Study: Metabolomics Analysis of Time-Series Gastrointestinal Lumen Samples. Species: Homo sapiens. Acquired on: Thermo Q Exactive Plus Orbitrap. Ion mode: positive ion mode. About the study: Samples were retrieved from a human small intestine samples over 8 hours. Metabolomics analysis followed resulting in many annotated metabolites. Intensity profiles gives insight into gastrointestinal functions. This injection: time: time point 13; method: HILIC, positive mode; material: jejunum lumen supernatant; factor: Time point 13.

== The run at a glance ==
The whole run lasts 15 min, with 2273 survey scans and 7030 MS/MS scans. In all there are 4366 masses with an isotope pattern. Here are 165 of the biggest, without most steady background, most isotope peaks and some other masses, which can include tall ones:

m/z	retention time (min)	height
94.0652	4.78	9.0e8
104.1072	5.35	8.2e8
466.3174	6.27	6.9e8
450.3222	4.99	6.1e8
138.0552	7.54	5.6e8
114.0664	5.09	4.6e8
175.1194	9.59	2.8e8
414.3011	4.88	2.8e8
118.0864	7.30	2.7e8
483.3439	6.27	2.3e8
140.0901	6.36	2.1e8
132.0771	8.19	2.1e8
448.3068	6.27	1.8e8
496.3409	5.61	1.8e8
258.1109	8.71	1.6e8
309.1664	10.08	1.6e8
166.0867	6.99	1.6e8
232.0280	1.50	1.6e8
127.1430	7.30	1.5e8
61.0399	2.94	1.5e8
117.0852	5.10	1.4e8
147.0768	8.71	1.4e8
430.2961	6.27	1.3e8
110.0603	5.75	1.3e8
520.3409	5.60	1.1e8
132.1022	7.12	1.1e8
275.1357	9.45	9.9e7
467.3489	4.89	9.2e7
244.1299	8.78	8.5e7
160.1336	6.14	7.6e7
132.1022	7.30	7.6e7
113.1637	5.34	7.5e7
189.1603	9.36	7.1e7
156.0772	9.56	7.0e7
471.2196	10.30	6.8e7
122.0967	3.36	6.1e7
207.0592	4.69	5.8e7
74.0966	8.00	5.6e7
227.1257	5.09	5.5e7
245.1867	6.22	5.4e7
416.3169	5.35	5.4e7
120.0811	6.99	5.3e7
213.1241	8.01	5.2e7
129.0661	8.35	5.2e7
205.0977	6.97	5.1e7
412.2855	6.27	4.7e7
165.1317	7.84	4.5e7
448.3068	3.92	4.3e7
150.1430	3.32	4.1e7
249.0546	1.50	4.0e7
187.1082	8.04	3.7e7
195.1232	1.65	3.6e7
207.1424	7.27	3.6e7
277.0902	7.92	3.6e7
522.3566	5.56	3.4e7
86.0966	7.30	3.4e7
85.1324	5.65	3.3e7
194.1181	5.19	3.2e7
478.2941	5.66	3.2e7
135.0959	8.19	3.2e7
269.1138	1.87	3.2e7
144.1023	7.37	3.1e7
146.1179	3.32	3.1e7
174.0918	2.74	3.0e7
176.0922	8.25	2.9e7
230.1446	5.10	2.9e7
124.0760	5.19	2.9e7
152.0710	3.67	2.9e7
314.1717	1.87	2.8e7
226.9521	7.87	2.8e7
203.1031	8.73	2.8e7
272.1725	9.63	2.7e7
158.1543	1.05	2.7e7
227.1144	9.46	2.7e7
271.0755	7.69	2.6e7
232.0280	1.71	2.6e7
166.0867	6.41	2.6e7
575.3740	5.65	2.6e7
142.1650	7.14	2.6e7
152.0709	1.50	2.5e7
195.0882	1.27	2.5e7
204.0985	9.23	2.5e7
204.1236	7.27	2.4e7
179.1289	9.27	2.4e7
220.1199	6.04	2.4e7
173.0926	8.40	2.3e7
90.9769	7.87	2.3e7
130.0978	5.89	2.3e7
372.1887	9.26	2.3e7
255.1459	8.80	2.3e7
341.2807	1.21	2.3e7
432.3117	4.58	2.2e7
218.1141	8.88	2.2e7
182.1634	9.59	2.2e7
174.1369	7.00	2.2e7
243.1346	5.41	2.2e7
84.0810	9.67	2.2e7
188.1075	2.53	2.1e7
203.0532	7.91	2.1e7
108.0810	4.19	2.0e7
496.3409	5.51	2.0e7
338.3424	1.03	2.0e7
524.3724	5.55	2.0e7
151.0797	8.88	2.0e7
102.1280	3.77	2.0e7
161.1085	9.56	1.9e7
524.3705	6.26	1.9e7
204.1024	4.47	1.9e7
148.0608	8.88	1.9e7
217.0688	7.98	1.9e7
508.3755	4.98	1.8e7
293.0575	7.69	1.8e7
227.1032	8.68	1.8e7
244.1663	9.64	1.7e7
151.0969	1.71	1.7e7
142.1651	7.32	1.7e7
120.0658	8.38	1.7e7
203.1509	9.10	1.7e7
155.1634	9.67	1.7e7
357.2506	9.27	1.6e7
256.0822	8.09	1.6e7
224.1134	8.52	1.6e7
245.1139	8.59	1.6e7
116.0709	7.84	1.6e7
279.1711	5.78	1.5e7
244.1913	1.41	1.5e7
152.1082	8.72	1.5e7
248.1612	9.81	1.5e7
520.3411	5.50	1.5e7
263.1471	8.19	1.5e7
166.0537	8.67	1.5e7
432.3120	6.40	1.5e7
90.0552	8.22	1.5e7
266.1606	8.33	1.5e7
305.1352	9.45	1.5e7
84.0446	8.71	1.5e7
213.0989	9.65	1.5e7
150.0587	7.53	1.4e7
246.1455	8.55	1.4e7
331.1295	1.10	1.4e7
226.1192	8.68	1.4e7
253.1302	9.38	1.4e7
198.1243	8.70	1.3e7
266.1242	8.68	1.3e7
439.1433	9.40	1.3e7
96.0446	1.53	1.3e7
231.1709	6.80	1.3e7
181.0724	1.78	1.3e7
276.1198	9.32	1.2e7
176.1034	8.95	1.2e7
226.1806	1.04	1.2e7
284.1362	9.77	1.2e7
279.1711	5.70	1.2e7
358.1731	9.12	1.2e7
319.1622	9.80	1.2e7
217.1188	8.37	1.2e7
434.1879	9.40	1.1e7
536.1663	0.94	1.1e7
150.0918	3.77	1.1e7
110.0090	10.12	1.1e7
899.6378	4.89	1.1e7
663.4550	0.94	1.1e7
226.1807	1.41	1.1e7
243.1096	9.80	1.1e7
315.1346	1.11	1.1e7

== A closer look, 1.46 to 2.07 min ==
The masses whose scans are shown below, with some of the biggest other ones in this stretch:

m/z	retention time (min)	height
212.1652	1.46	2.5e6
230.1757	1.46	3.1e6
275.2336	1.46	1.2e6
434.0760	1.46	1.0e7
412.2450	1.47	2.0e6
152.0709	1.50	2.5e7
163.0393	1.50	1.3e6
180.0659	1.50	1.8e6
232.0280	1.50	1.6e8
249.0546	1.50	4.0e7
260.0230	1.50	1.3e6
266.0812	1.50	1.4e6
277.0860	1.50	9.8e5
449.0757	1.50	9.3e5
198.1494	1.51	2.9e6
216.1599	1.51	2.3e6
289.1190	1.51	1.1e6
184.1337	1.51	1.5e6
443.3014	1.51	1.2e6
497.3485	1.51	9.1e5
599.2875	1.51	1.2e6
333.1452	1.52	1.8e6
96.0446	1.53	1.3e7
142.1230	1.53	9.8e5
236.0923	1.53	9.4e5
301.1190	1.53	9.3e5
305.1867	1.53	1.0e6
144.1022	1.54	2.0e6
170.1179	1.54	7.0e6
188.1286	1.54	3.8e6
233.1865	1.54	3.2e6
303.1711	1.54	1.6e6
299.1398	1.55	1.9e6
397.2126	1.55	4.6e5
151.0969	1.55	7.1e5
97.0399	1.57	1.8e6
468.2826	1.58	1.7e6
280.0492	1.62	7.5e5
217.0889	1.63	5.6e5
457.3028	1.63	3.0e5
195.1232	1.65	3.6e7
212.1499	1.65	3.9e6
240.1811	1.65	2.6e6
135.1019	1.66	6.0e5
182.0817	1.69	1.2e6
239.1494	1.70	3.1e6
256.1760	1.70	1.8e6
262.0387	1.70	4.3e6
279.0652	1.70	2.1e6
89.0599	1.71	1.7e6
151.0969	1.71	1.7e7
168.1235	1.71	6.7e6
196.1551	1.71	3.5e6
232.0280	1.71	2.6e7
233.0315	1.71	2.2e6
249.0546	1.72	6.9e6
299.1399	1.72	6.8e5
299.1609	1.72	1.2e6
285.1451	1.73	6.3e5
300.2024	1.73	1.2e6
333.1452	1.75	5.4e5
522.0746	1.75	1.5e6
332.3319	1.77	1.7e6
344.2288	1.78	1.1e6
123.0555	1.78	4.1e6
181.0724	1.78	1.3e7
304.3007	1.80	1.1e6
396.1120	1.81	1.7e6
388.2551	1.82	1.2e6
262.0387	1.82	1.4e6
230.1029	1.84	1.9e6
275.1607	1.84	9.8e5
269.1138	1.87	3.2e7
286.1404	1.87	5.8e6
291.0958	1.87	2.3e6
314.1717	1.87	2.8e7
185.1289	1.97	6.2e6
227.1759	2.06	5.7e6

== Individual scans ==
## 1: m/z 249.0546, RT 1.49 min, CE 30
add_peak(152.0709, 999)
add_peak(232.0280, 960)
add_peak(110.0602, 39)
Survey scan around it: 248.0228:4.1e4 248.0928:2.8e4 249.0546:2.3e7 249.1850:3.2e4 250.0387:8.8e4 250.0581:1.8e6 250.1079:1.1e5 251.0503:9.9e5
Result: Best structure, with high confidence: Paracetamol sulfate, CC(=O)Nc1ccc(OS(=O)(=O)O)cc1 (C8H9NO5S, [M+NH4]+).
Assigned peaks: 232.0280: C8H10NO5S+ (loss of NH3); 152.0709: C8H10NO2+ (*Oc1ccc(NC(C)=O)cc1)
Candidates for C8H9NO5S [M+NH4]+, with the chance of each: Paracetamol sulfate, CC(=O)Nc1ccc(OS(=O)(=O)O)cc1 (96%); other (4%)

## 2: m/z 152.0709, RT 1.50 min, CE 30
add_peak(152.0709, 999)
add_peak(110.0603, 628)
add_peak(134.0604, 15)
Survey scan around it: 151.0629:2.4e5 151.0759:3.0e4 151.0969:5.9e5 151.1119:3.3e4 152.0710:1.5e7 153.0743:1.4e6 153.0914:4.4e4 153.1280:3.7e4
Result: Appears at about the same time as scan 1, whose fragments include this mass, so it may be a piece formed before the scan. From this scan alone: Composition C8H10NO2+; not identified further. May be an in-source fragment.
Assigned peaks: 152.0709: C8H10NO2+ (precursor); 110.0603: C6H8NO+ (loss of C2H2O)

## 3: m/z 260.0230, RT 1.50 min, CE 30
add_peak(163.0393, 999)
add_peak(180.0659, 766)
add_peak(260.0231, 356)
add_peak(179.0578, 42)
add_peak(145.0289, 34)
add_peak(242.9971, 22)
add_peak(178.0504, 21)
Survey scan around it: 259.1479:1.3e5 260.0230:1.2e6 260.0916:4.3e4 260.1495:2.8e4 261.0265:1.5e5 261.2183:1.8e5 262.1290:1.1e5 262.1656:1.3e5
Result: Likely formula C9H9NO6S ([M+H]+, ion C9H10NO6S+).
Assigned peaks: 260.0231: C9H10NO6S+ (precursor); 180.0659: C9H10NO3+ (loss of SO3); 163.0393: C9H7O3+ (loss of H3NO3S)
Candidates for C9H9NO6S [M+H]+, with the chance of each: NC(=O)C=Cc1ccc(O)c(OS(=O)(=O)O)c1 (in silico) (11%); NC(=O)C=Cc1ccc(OS(=O)(=O)O)c(O)c1 (in silico) (8%); other (81%)

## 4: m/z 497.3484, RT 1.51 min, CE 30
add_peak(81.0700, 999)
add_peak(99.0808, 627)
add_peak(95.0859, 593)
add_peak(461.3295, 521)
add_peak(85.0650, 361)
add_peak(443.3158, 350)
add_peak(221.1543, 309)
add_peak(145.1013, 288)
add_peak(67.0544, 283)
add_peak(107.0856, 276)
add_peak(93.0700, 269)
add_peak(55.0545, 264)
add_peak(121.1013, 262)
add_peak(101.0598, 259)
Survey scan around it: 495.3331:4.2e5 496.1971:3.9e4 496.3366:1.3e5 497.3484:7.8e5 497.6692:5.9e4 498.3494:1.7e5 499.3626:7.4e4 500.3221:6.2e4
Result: Ion formula probably C28H49O7+. Another ion of the same compound would help confirm this.
Assigned peaks: 443.3158: C28H43O4+ (loss of 3 H2O); 221.1543: C14H21O2+; 145.1013: C11H13+; 121.1013: C9H13+; 107.0856: C8H11+; 101.0598: C5H9O2+; 99.0808: C6H11O+; 95.0859: C7H11+; 93.0700: C7H9+; 85.0650: C5H9O+; 81.0700: C6H9+; 67.0544: C5H7+; 55.0545: C4H7+

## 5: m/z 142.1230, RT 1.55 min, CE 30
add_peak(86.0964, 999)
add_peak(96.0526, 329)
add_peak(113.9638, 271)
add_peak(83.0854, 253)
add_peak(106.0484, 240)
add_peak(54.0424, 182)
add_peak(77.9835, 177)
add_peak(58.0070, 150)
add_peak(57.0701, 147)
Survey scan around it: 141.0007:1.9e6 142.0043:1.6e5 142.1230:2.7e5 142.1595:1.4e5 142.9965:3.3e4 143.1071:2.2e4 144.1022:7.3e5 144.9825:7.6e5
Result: Composition C8H16NO+; not identified further.
Assigned peaks: 86.0964: C5H12N+ (loss of C3H4O); 83.0854: C6H11+ (loss of C2H5NO); 57.0701: C4H9+ (loss of C4H7NO)

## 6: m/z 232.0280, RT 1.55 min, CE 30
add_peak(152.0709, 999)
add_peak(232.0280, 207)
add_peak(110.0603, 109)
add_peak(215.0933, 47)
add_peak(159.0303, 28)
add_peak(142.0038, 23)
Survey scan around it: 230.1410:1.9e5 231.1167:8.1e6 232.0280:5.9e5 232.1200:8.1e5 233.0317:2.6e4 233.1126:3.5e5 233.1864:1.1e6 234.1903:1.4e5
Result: Elutes with scan 1, and the two masses fit one molecule, C8H9NO5S, as [M+NH4]+ there and [M+H]+ here. [M+H]+ of C8H9NO5S, probably Paracetamol sulfate, CC(=O)Nc1ccc(OS(=O)(=O)O)cc1. The spectrum may be mixed.
Assigned peaks: 232.0280: C8H10NO5S+ (precursor); 152.0709: C8H10NO2+ (*Oc1ccc(NC(C)=O)cc1); 110.0603: C6H8NO+
Candidates for C8H9NO5S [M+H]+, with the chance of each: Paracetamol sulfate, CC(=O)Nc1ccc(OS(=O)(=O)O)cc1 (86%); other (14%)

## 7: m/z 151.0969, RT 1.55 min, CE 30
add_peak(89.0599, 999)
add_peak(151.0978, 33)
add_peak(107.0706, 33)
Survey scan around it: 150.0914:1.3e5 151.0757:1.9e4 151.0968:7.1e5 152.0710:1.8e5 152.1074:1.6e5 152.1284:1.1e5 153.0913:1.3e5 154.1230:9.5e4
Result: Tentatively Triethylene glycol, OCCOCCOCCO or a related isomer (C6H14O4, [M+H]+).
Assigned peaks: 151.0978: C6H15O4+ (precursor); 89.0599: C4H9O2+ (loss of C2H6O2)
Candidates for C6H14O4 [M+H]+, with the chance of each: Triethylene glycol, OCCOCCOCCO (46%); other (54%)

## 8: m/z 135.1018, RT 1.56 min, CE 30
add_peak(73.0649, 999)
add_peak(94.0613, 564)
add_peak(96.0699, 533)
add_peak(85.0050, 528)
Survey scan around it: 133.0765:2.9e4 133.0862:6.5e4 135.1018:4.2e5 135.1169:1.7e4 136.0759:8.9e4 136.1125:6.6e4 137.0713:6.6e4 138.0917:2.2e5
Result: Likely formula C6H14O3 ([M+H]+, ion C6H15O3+).

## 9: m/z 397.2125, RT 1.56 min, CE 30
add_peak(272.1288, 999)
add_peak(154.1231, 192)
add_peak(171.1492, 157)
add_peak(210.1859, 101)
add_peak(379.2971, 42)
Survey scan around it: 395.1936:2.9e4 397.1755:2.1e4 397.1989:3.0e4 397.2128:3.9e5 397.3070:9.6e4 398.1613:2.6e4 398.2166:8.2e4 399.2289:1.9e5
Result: Ion formula probably C23H29N2O4+. A better scan would help confirm this.
Assigned peaks: 272.1288: C16H18NO3+; 210.1859: C13H24NO+; 171.1492: C9H19N2O+; 154.1231: C9H16NO+

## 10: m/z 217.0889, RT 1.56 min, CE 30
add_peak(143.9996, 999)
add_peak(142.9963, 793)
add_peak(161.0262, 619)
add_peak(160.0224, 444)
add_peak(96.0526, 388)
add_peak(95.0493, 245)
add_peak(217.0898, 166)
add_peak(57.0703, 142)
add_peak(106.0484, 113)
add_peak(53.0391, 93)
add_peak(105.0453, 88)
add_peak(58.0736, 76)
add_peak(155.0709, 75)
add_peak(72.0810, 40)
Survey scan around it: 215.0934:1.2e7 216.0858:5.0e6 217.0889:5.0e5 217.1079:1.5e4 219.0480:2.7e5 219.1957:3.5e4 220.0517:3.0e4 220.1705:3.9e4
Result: Likely magnesium adduct ion: MgC4H16N3O4Na+.

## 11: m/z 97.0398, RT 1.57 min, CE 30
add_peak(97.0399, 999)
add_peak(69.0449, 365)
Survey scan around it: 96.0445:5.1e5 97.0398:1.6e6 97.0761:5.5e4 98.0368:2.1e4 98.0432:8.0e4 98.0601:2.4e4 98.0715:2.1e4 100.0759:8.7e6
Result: Likely formula C4H4N2O ([M+H]+, ion C4H5N2O+).
Assigned peaks: 97.0399: C4H5N2O+ (precursor); 69.0449: C3H5N2+ (loss of CO)
Candidates for C4H4N2O [M+H]+, with the chance of each: 1H-imidazole-5-carbaldehyde, O=Cc1cnc[nH]1 (49%); other (51%)

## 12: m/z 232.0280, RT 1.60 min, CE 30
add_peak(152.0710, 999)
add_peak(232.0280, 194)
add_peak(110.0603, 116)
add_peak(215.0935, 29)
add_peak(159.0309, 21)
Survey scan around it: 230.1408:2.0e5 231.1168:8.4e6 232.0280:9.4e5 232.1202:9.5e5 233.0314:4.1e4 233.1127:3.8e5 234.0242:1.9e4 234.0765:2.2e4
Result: [M+H]+ of C8H9NO5S, probably Paracetamol sulfate, CC(=O)Nc1ccc(OS(=O)(=O)O)cc1. The spectrum may be mixed.
Assigned peaks: 232.0280: C8H10NO5S+ (precursor); 152.0710: C8H10NO2+ (*Oc1ccc(NC(C)=O)cc1); 110.0603: C6H8NO+
Candidates for C8H9NO5S [M+H]+, with the chance of each: Paracetamol sulfate, CC(=O)Nc1ccc(OS(=O)(=O)O)cc1 (86%); other (14%)

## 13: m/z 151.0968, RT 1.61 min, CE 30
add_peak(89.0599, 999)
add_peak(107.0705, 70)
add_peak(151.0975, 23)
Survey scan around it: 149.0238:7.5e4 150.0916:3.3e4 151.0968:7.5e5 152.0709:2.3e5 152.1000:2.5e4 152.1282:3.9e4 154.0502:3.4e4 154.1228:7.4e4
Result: Likely formula C6H14O4 ([M+H]+, ion C6H15O4+).
Assigned peaks: 151.0975: C6H15O4+ (precursor); 107.0705: C4H11O3+ (loss of C2H4O); 89.0599: C4H9O2+ (loss of C2H6O2)
Candidates for C6H14O4 [M+H]+, with the chance of each: Triethylene glycol, OCCOCCOCCO (41%); other (59%)

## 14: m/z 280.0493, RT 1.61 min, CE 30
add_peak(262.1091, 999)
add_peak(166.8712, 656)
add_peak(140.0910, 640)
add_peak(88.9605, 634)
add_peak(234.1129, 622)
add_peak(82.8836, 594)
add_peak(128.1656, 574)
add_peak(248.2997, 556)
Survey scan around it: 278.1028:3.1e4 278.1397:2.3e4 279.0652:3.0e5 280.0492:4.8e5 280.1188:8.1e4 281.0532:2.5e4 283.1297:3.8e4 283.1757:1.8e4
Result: Composition C9H14NO7S+; not identified further. Another ion of the same compound would help confirm this. Some main peaks are unassigned, so the spectrum may be mixed.

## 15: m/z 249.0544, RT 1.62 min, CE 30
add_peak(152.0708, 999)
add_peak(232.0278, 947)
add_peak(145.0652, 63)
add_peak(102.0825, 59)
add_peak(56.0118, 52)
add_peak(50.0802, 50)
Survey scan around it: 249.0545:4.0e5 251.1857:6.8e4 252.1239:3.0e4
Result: Appears at about the same time as scan 12, and the two masses fit one molecule, C8H9NO5S, as [M+H]+ there and [M+NH4]+ here. So this ion is probably C8H13N2O5S+.
Assigned peaks: 232.0278: C8H10NO5S+ (loss of NH3); 152.0708: C8H10NO2+ (loss of H3NO3S)
Candidates for C8H9NO5S [M+NH4]+, with the chance of each: Paracetamol sulfate, CC(=O)Nc1ccc(OS(=O)(=O)O)cc1 (14%); other (86%)

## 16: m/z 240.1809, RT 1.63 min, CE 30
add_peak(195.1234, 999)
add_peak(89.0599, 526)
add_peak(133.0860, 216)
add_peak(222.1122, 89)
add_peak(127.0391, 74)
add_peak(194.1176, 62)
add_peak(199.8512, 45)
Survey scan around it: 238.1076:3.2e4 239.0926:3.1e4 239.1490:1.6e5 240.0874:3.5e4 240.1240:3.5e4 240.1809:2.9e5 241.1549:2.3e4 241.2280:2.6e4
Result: [M+NH4]+ of C10H22O5, probably 3,6,9,12-Tetraoxatetradecan-1-ol, CCOCCOCCOCCOCCO. Class: Organooxygen compounds.
Assigned peaks: 195.1234: C8H19O5+ (loss of C2H7N); 89.0599: C4H9O2+
Candidates for C10H22O5 [M+NH4]+, with the chance of each: 3,6,9,12-Tetraoxatetradecan-1-ol, CCOCCOCCOCCOCCO (71%); other (29%)

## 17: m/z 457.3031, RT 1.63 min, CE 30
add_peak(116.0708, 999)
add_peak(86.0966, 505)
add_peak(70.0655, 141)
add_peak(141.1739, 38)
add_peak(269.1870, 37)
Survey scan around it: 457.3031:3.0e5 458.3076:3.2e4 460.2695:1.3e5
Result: Composition C22H41N4O6+; not identified further. A better scan would help confirm this.
Assigned peaks: 116.0708: C5H10NO2+; 86.0966: C5H12N+; 70.0655: C4H8N+
Candidates for C11H20N2O3 [2M+H]+, with the chance of each: H-Ile-Pro-OH, CCC(C)C(N)C(=O)N1CCCC1C(=O)O (25%); Leucylproline, CC(C)CC(N)C(=O)N1CCCC1C(=O)O (11%); other (64%)

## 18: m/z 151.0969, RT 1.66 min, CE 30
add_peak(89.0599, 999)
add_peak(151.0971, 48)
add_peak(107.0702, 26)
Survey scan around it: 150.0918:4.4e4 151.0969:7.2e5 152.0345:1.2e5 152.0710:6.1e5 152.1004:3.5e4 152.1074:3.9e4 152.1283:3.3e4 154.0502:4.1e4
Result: [M+H]+ of C6H14O4, probably Triethylene glycol, OCCOCCOCCO.
Assigned peaks: 151.0971: C6H15O4+ (precursor); 89.0599: C4H9O2+ (*CCOCCO)
Candidates for C6H14O4 [M+H]+, with the chance of each: Triethylene glycol, OCCOCCOCCO (77%); other (23%)

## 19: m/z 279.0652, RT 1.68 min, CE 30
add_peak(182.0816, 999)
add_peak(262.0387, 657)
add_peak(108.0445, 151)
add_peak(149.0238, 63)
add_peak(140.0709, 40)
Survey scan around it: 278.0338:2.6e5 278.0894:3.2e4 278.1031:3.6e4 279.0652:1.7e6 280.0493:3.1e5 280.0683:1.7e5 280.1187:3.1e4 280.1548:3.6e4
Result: Likely formula C9H11NO6S ([M+NH4]+, ion C9H15N2O6S+).
Assigned peaks: 262.0387: C9H12NO6S+ (loss of NH3); 182.0816: C9H12NO3+ (loss of H3NO3S); 149.0238: C8H5O3+; 108.0445: C6H6NO+
Candidates for C9H11NO6S [M+NH4]+, with the chance of each: (4-acetamido-2-methoxyphenyl) hydrogen sulfate, COc1cc(NC(C)=O)ccc1OS(=O)(=O)O (21%); COc1ccc(NC(C)=O)cc1OS(=O)(=O)O (in silico) (9%); 2-methoxyacetaminophen sulfate, COc1cc(OS(=O)(=O)O)ccc1NC(C)=O (4%); other (66%)

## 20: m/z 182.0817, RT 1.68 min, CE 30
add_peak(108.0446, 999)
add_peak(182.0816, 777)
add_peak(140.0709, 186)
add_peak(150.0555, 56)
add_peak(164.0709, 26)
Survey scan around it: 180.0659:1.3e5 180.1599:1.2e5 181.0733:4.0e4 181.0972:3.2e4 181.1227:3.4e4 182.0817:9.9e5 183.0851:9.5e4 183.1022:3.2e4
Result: Composition C9H12NO3+; not identified further.
Assigned peaks: 182.0816: C9H12NO3+ (precursor); 150.0555: C8H8NO2+ (loss of CH4O); 140.0709: C7H10NO2+ (loss of C2H2O); 108.0446: C6H6NO+ (loss of C3H6O2)

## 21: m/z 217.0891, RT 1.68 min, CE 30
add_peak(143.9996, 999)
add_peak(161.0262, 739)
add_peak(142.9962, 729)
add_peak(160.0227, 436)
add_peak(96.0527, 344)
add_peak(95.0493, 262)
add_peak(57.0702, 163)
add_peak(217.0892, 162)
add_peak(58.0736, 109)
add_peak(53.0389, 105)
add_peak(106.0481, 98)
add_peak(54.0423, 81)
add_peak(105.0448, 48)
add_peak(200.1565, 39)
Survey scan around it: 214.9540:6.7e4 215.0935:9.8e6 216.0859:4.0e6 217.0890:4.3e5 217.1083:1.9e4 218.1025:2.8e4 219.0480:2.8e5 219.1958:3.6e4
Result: Likely magnesium adduct ion: MgC4H16N3O4Na+.

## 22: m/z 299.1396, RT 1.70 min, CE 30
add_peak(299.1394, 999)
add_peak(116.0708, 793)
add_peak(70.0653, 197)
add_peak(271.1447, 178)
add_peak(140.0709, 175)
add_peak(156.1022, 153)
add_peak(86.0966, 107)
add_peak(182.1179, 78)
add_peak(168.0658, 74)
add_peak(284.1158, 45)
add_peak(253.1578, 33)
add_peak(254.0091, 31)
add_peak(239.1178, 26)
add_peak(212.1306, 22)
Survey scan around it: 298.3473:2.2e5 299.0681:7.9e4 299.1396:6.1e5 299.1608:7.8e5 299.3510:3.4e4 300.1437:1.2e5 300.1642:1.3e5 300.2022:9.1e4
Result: Likely formula C17H18N2O3 ([M+H]+, ion C17H19N2O3+). The spectrum may be mixed.
Assigned peaks: 299.1394: C17H19N2O3+ (precursor); 271.1447: C16H19N2O2+ (loss of CO); 168.0658: C8H10NO3+; 156.1022: C8H14NO2+; 140.0709: C7H10NO2+; 116.0708: C5H10NO2+; 86.0966: C5H12N+; 70.0653: C4H8N+

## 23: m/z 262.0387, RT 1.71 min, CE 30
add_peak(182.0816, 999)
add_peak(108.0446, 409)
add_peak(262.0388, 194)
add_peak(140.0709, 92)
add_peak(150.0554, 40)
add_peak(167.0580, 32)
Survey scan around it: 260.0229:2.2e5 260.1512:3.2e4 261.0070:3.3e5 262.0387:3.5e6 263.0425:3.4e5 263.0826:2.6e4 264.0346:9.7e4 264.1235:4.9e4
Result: Comes out with scan 19, and together they fit one molecule, C9H11NO6S, as [M+NH4]+ there and [M+H]+ here. That would make the ion C9H12NO6S+.
Assigned peaks: 262.0388: C9H12NO6S+ (precursor); 182.0816: C9H12NO3+ (loss of SO3); 150.0554: C8H8NO2+; 140.0709: C7H10NO2+; 108.0446: C6H6NO+

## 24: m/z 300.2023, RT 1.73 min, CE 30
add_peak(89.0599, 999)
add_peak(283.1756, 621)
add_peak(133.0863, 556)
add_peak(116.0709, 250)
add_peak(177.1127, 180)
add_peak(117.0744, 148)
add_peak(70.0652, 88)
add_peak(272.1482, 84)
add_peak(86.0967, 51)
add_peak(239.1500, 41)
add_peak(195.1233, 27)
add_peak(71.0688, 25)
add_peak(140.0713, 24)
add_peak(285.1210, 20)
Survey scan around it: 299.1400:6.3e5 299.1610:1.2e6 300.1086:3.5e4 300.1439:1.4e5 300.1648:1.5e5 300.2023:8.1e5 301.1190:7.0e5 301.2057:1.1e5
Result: Composition C12H30NO7+; not identified further.
Assigned peaks: 283.1756: C12H27O7+ (loss of NH3); 239.1500: C10H23O6+ (loss of C2H7NO); 133.0863: C6H13O3+; 89.0599: C4H9O2+

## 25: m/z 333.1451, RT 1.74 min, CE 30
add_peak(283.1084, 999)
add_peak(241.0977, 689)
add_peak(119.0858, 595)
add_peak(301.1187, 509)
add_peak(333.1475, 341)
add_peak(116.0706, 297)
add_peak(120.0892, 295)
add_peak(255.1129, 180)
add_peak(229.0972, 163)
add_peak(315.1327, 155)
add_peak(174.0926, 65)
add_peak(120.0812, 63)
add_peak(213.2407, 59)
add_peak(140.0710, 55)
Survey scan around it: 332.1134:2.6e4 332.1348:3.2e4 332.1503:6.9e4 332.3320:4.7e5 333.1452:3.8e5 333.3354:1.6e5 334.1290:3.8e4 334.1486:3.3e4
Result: Ion formula probably C17H21N2O5+. A better scan would help confirm this.
Assigned peaks: 333.1475: C17H21N2O5+ (precursor); 301.1187: C16H17N2O4+ (loss of CH4O); 283.1084: C16H15N2O3+; 255.1129: C15H15N2O2+ (loss of C2H6O3); 241.0977: C14H13N2O2+ (loss of C3H8O3); 229.0972: C13H13N2O2+; 174.0926: C11H12NO+; 140.0710: C7H10NO2+; 120.0812: C8H10N+; 119.0858: C9H11+; 116.0706: C5H10NO2+

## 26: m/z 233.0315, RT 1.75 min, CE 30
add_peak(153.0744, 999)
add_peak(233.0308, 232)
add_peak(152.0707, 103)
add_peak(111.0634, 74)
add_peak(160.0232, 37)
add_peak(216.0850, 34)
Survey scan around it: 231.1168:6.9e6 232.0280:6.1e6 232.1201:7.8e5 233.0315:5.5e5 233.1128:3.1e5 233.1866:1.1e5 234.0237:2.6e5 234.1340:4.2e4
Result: Composition C8H10NO5S+; not identified further. What was isolated is the M+1 isotope of that ion.

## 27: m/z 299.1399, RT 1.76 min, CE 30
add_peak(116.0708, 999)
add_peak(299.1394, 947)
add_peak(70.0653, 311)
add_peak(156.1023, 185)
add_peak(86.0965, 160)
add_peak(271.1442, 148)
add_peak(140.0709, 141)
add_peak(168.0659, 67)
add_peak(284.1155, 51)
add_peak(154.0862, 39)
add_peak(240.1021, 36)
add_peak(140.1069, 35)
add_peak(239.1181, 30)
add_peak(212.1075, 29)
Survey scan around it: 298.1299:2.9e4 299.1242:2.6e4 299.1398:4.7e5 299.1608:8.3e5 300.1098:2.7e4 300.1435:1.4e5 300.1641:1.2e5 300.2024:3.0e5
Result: Likely formula C17H18N2O3 ([M+H]+, ion C17H19N2O3+). The spectrum may be mixed.
Assigned peaks: 299.1394: C17H19N2O3+ (precursor); 271.1442: C16H19N2O2+ (loss of CO); 168.0659: C8H10NO3+; 156.1023: C8H14NO2+; 140.0709: C7H10NO2+; 116.0708: C5H10NO2+; 86.0965: C5H12N+; 70.0653: C4H8N+

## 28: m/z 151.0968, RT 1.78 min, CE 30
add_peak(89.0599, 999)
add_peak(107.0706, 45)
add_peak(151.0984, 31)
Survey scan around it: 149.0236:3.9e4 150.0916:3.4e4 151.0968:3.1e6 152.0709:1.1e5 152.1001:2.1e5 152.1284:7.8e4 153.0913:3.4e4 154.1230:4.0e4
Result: [M+H]+ of C6H14O4, probably Triethylene glycol, OCCOCCOCCO. Class: Organooxygen compounds.
Assigned peaks: 151.0984: C6H15O4+ (precursor); 107.0706: C4H11O3+ (loss of C2H4O); 89.0599: C4H9O2+ (*CCOCCO)
Candidates for C6H14O4 [M+H]+, with the chance of each: Triethylene glycol, OCCOCCOCCO (81%); other (19%)

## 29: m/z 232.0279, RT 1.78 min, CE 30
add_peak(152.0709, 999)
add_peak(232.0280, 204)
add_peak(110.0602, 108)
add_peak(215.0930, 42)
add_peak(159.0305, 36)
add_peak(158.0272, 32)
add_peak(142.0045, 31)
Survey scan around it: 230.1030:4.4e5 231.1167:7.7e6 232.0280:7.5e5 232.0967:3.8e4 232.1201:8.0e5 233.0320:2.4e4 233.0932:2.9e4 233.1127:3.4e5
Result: [M+H]+ of C8H9NO5S, probably Paracetamol sulfate, CC(=O)Nc1ccc(OS(=O)(=O)O)cc1. Class: Organic sulfuric acids and derivatives. The spectrum may be mixed.
Assigned peaks: 232.0280: C8H10NO5S+ (precursor); 152.0709: C8H10NO2+ (*Oc1ccc(NC(C)=O)cc1); 110.0602: C6H8NO+
Candidates for C8H9NO5S [M+H]+, with the chance of each: Paracetamol sulfate, CC(=O)Nc1ccc(OS(=O)(=O)O)cc1 (86%); other (14%)

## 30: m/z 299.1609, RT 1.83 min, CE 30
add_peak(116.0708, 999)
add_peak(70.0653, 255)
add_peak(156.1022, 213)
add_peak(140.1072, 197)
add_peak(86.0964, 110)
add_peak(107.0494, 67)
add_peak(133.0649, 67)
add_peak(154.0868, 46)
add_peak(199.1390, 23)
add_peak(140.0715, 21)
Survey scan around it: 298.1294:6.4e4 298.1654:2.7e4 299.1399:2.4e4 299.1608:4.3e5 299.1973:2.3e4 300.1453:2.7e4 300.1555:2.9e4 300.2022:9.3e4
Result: Tentatively CCC(C)C(NC(=O)C1CO1)C(=O)N1CCCC1C(=O)O or a related isomer (C14H22N2O5, [M+H]+).
Assigned peaks: 156.1022: C8H14NO2+; 154.0868: C8H12NO2+; 140.1072: C8H14NO+; 133.0649: C9H9O+; 116.0708: C5H10NO2+; 107.0494: C7H7O+; 86.0964: C5H12N+; 70.0653: C4H8N+
Candidates for C14H22N2O5 [M+H]+, with the chance of each: CCC(C)C(NC(=O)C1CO1)C(=O)N1CCCC1C(=O)O (16%); CCC(C)C(NC(=O)C(C)=O)C(=O)N1CCCC1C(=O)O (in silico) (3%); other (81%)

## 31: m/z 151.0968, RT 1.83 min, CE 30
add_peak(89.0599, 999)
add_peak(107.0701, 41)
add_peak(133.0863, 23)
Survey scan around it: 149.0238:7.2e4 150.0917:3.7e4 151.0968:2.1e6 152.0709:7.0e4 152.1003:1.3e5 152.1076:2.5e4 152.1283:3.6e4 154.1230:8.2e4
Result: [M+H]+ of C6H14O4, probably Triethylene glycol, OCCOCCOCCO.
Assigned peaks: 107.0701: C4H11O3+ (loss of C2H4O); 89.0599: C4H9O2+ (*CCOCCO)
Candidates for C6H14O4 [M+H]+, with the chance of each: Triethylene glycol, OCCOCCOCCO (81%); other (19%)

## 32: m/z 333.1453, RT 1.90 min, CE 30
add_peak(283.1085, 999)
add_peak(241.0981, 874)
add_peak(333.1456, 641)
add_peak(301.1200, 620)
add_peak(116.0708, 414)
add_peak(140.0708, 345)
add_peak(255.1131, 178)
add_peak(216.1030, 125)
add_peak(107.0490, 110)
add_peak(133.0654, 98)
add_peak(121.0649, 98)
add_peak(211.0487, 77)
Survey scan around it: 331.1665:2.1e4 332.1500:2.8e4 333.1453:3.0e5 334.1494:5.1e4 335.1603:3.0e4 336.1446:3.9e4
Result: Ion formula probably C17H21N2O5+.
Assigned peaks: 333.1456: C17H21N2O5+ (precursor); 301.1200: C16H17N2O4+ (loss of CH4O); 283.1085: C16H15N2O3+; 255.1131: C15H15N2O2+ (loss of C2H6O3); 241.0981: C14H13N2O2+ (loss of C3H8O3); 216.1030: C13H14NO2+; 140.0708: C7H10NO2+; 133.0654: C9H9O+; 121.0649: C8H9O+; 116.0708: C5H10NO2+; 107.0490: C7H7O+

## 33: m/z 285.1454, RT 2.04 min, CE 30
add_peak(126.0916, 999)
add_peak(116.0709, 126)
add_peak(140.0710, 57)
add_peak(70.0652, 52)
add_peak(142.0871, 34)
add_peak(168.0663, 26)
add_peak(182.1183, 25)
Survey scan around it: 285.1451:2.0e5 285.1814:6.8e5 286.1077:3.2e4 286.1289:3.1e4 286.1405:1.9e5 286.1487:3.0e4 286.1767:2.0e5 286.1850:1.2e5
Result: Likely formula C13H20N2O5 ([M+H]+, ion C13H21N2O5+).
Assigned peaks: 140.0710: C7H10NO2+; 126.0916: C7H12NO+; 116.0709: C5H10NO2+; 70.0652: C4H8N+
Candidates for C13H20N2O5 [M+H]+, with the chance of each: CC(=O)C(=O)NC(C(=O)N1CCCC1C(=O)O)C(C)C (in silico) (11%); other (89%)

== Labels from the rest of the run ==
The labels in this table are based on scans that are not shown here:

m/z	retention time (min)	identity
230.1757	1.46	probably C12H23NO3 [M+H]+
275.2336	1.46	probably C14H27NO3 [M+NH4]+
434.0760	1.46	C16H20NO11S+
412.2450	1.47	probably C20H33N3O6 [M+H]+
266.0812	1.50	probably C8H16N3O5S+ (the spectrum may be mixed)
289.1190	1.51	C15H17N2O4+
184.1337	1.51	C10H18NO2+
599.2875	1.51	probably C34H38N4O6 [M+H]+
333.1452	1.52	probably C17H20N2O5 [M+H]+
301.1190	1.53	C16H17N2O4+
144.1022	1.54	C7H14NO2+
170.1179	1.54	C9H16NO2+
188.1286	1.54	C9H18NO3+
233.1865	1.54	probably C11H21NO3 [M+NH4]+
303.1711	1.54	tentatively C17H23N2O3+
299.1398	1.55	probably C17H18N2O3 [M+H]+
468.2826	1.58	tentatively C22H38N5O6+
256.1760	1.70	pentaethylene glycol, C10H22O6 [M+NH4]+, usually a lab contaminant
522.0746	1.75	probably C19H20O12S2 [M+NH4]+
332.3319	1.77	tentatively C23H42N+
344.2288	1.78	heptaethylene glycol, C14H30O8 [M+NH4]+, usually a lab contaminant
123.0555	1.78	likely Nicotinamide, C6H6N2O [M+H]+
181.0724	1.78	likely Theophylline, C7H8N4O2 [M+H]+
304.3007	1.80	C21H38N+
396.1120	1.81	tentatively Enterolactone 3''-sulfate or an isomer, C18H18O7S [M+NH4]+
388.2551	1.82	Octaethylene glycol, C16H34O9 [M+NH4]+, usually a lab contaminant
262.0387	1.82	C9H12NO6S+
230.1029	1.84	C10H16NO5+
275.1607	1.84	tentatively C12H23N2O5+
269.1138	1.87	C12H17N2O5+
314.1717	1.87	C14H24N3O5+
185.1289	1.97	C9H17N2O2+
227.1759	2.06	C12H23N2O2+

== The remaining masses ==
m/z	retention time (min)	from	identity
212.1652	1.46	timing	probably [M+H-H2O]+ of the molecule that gives 230.1757 (C12H23NO3)
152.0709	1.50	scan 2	C8H10NO2+
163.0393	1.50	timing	probably an in-source fragment of the molecule that gives 260.0230 (C9H9NO6S)
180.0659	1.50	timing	probably an in-source fragment of the molecule that gives 260.0230 (C9H9NO6S)
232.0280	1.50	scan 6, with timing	likely Paracetamol sulfate, C8H9NO5S [M+H]+ (the spectrum may be mixed), though it may just be [M+H-NH3]+ of the molecule that gives 266.0812 (C8H12N2O5S)
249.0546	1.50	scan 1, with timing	probably [M+NH4]+ of the molecule that gives 232.0280 (likely Paracetamol sulfate)
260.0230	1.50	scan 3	probably C9H9NO6S [M+H]+
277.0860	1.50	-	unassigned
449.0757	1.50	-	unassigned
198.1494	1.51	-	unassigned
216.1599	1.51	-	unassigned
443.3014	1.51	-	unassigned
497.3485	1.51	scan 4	tentatively C28H49O7+
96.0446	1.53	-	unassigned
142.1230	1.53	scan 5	C8H16NO+
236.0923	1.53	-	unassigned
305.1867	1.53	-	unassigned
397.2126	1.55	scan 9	tentatively C23H29N2O4+
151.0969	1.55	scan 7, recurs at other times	tentatively Triethylene glycol or an isomer, C6H14O4 [M+H]+, usually a lab contaminant (perhaps background, or a peak's tail)
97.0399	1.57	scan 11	probably C4H4N2O [M+H]+
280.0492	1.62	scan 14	probably C9H14NO7S+ (the spectrum may be mixed)
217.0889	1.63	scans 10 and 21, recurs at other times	probably a magnesium adduct ion (perhaps background, or a peak's tail)
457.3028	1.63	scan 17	probably C22H41N4O6+
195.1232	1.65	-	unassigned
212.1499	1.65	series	likely an ethoxylated polymer, one of a series 44.026 Da apart in neutral mass
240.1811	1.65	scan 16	likely 3,6,9,12-Tetraoxatetradecan-1-ol, C10H22O5 [M+NH4]+, usually a lab contaminant
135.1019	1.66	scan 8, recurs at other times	probably C6H14O3 [M+H]+ (perhaps background, or a peak's tail)
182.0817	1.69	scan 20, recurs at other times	C9H12NO3+ (perhaps background, or a peak's tail)
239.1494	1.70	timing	probably [M+H]+ of the molecule that gives 256.1760 (pentaethylene glycol), usually a lab contaminant
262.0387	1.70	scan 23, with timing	probably [M+H]+ of the molecule that gives 279.0652 (C9H11NO6S)
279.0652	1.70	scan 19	probably C9H11NO6S [M+NH4]+
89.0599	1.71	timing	probably an in-source fragment of the molecule that gives 151.0969 (likely Triethylene glycol), usually a lab contaminant
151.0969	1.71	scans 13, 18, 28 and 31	likely Triethylene glycol, C6H14O4 [M+H]+, usually a lab contaminant
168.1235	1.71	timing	probably [M+NH4]+ of the molecule that gives 151.0969 (likely Triethylene glycol), usually a lab contaminant
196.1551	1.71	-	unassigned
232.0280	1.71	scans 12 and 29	likely Paracetamol sulfate, C8H9NO5S [M+H]+ (the spectrum may be mixed)
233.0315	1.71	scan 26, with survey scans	probably an isotope peak of 232.0280
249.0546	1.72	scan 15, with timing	probably [M+NH4]+ of the molecule that gives 232.0280 (likely Paracetamol sulfate)
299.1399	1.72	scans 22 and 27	probably C17H18N2O3 [M+H]+ (the spectrum may be mixed)
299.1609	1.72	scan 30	tentatively CCC(C)C(NC(=O)C1CO1)C(=O)N1CCCC1C(=O)O or an isomer, C14H22N2O5 [M+H]+
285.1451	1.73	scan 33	probably C13H20N2O5 [M+H]+
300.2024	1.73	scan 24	C12H30NO7+, in a PEG-type series, so probably a contaminant
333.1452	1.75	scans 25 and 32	tentatively C17H21N2O5+
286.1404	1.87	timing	probably [M+NH4]+ of the molecule that gives 269.1138 (C12H16N2O5)
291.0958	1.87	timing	probably [M+Na]+ of the molecule that gives 269.1138 (C12H16N2O5)

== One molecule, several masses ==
- At 1.46 min, 2 masses probably come from one molecule, C12H23NO3: 230.1757 [M+H]+ and 212.1652 [M+H-H2O]+.
- At 1.50 min, 2 masses probably come from one molecule, likely Paracetamol sulfate (C8H9NO5S): 232.0280 [M+H]+ and 249.0546 [M+NH4]+.
- At 1.50 min, 3 masses probably come from one molecule, C9H9NO6S: 260.0230 [M+H]+, 163.0393 fragment and 180.0659 fragment.
- At 1.70 min, 2 masses probably come from one molecule, pentaethylene glycol (C10H22O6), usually a lab contaminant: 256.1760 [M+NH4]+ and 239.1494 [M+H]+.
- At 1.70 min, 2 masses probably come from one molecule, C9H11NO6S: 279.0652 [M+NH4]+ and 262.0387 [M+H]+.
- At 1.71 min, 2 masses probably come from one molecule, likely Paracetamol sulfate (C8H9NO5S): 232.0280 [M+H]+ and 249.0546 [M+NH4]+.
- At 1.71 min, 3 masses probably come from one molecule, likely Triethylene glycol (C6H14O4), usually a lab contaminant: 151.0969 [M+H]+, 168.1235 [M+NH4]+ and 89.0599 fragment.
- At 1.87 min, 3 masses probably come from one molecule, C12H16N2O5: 269.1138 [M+H]+, 291.0958 [M+Na]+ and 286.1404 [M+NH4]+.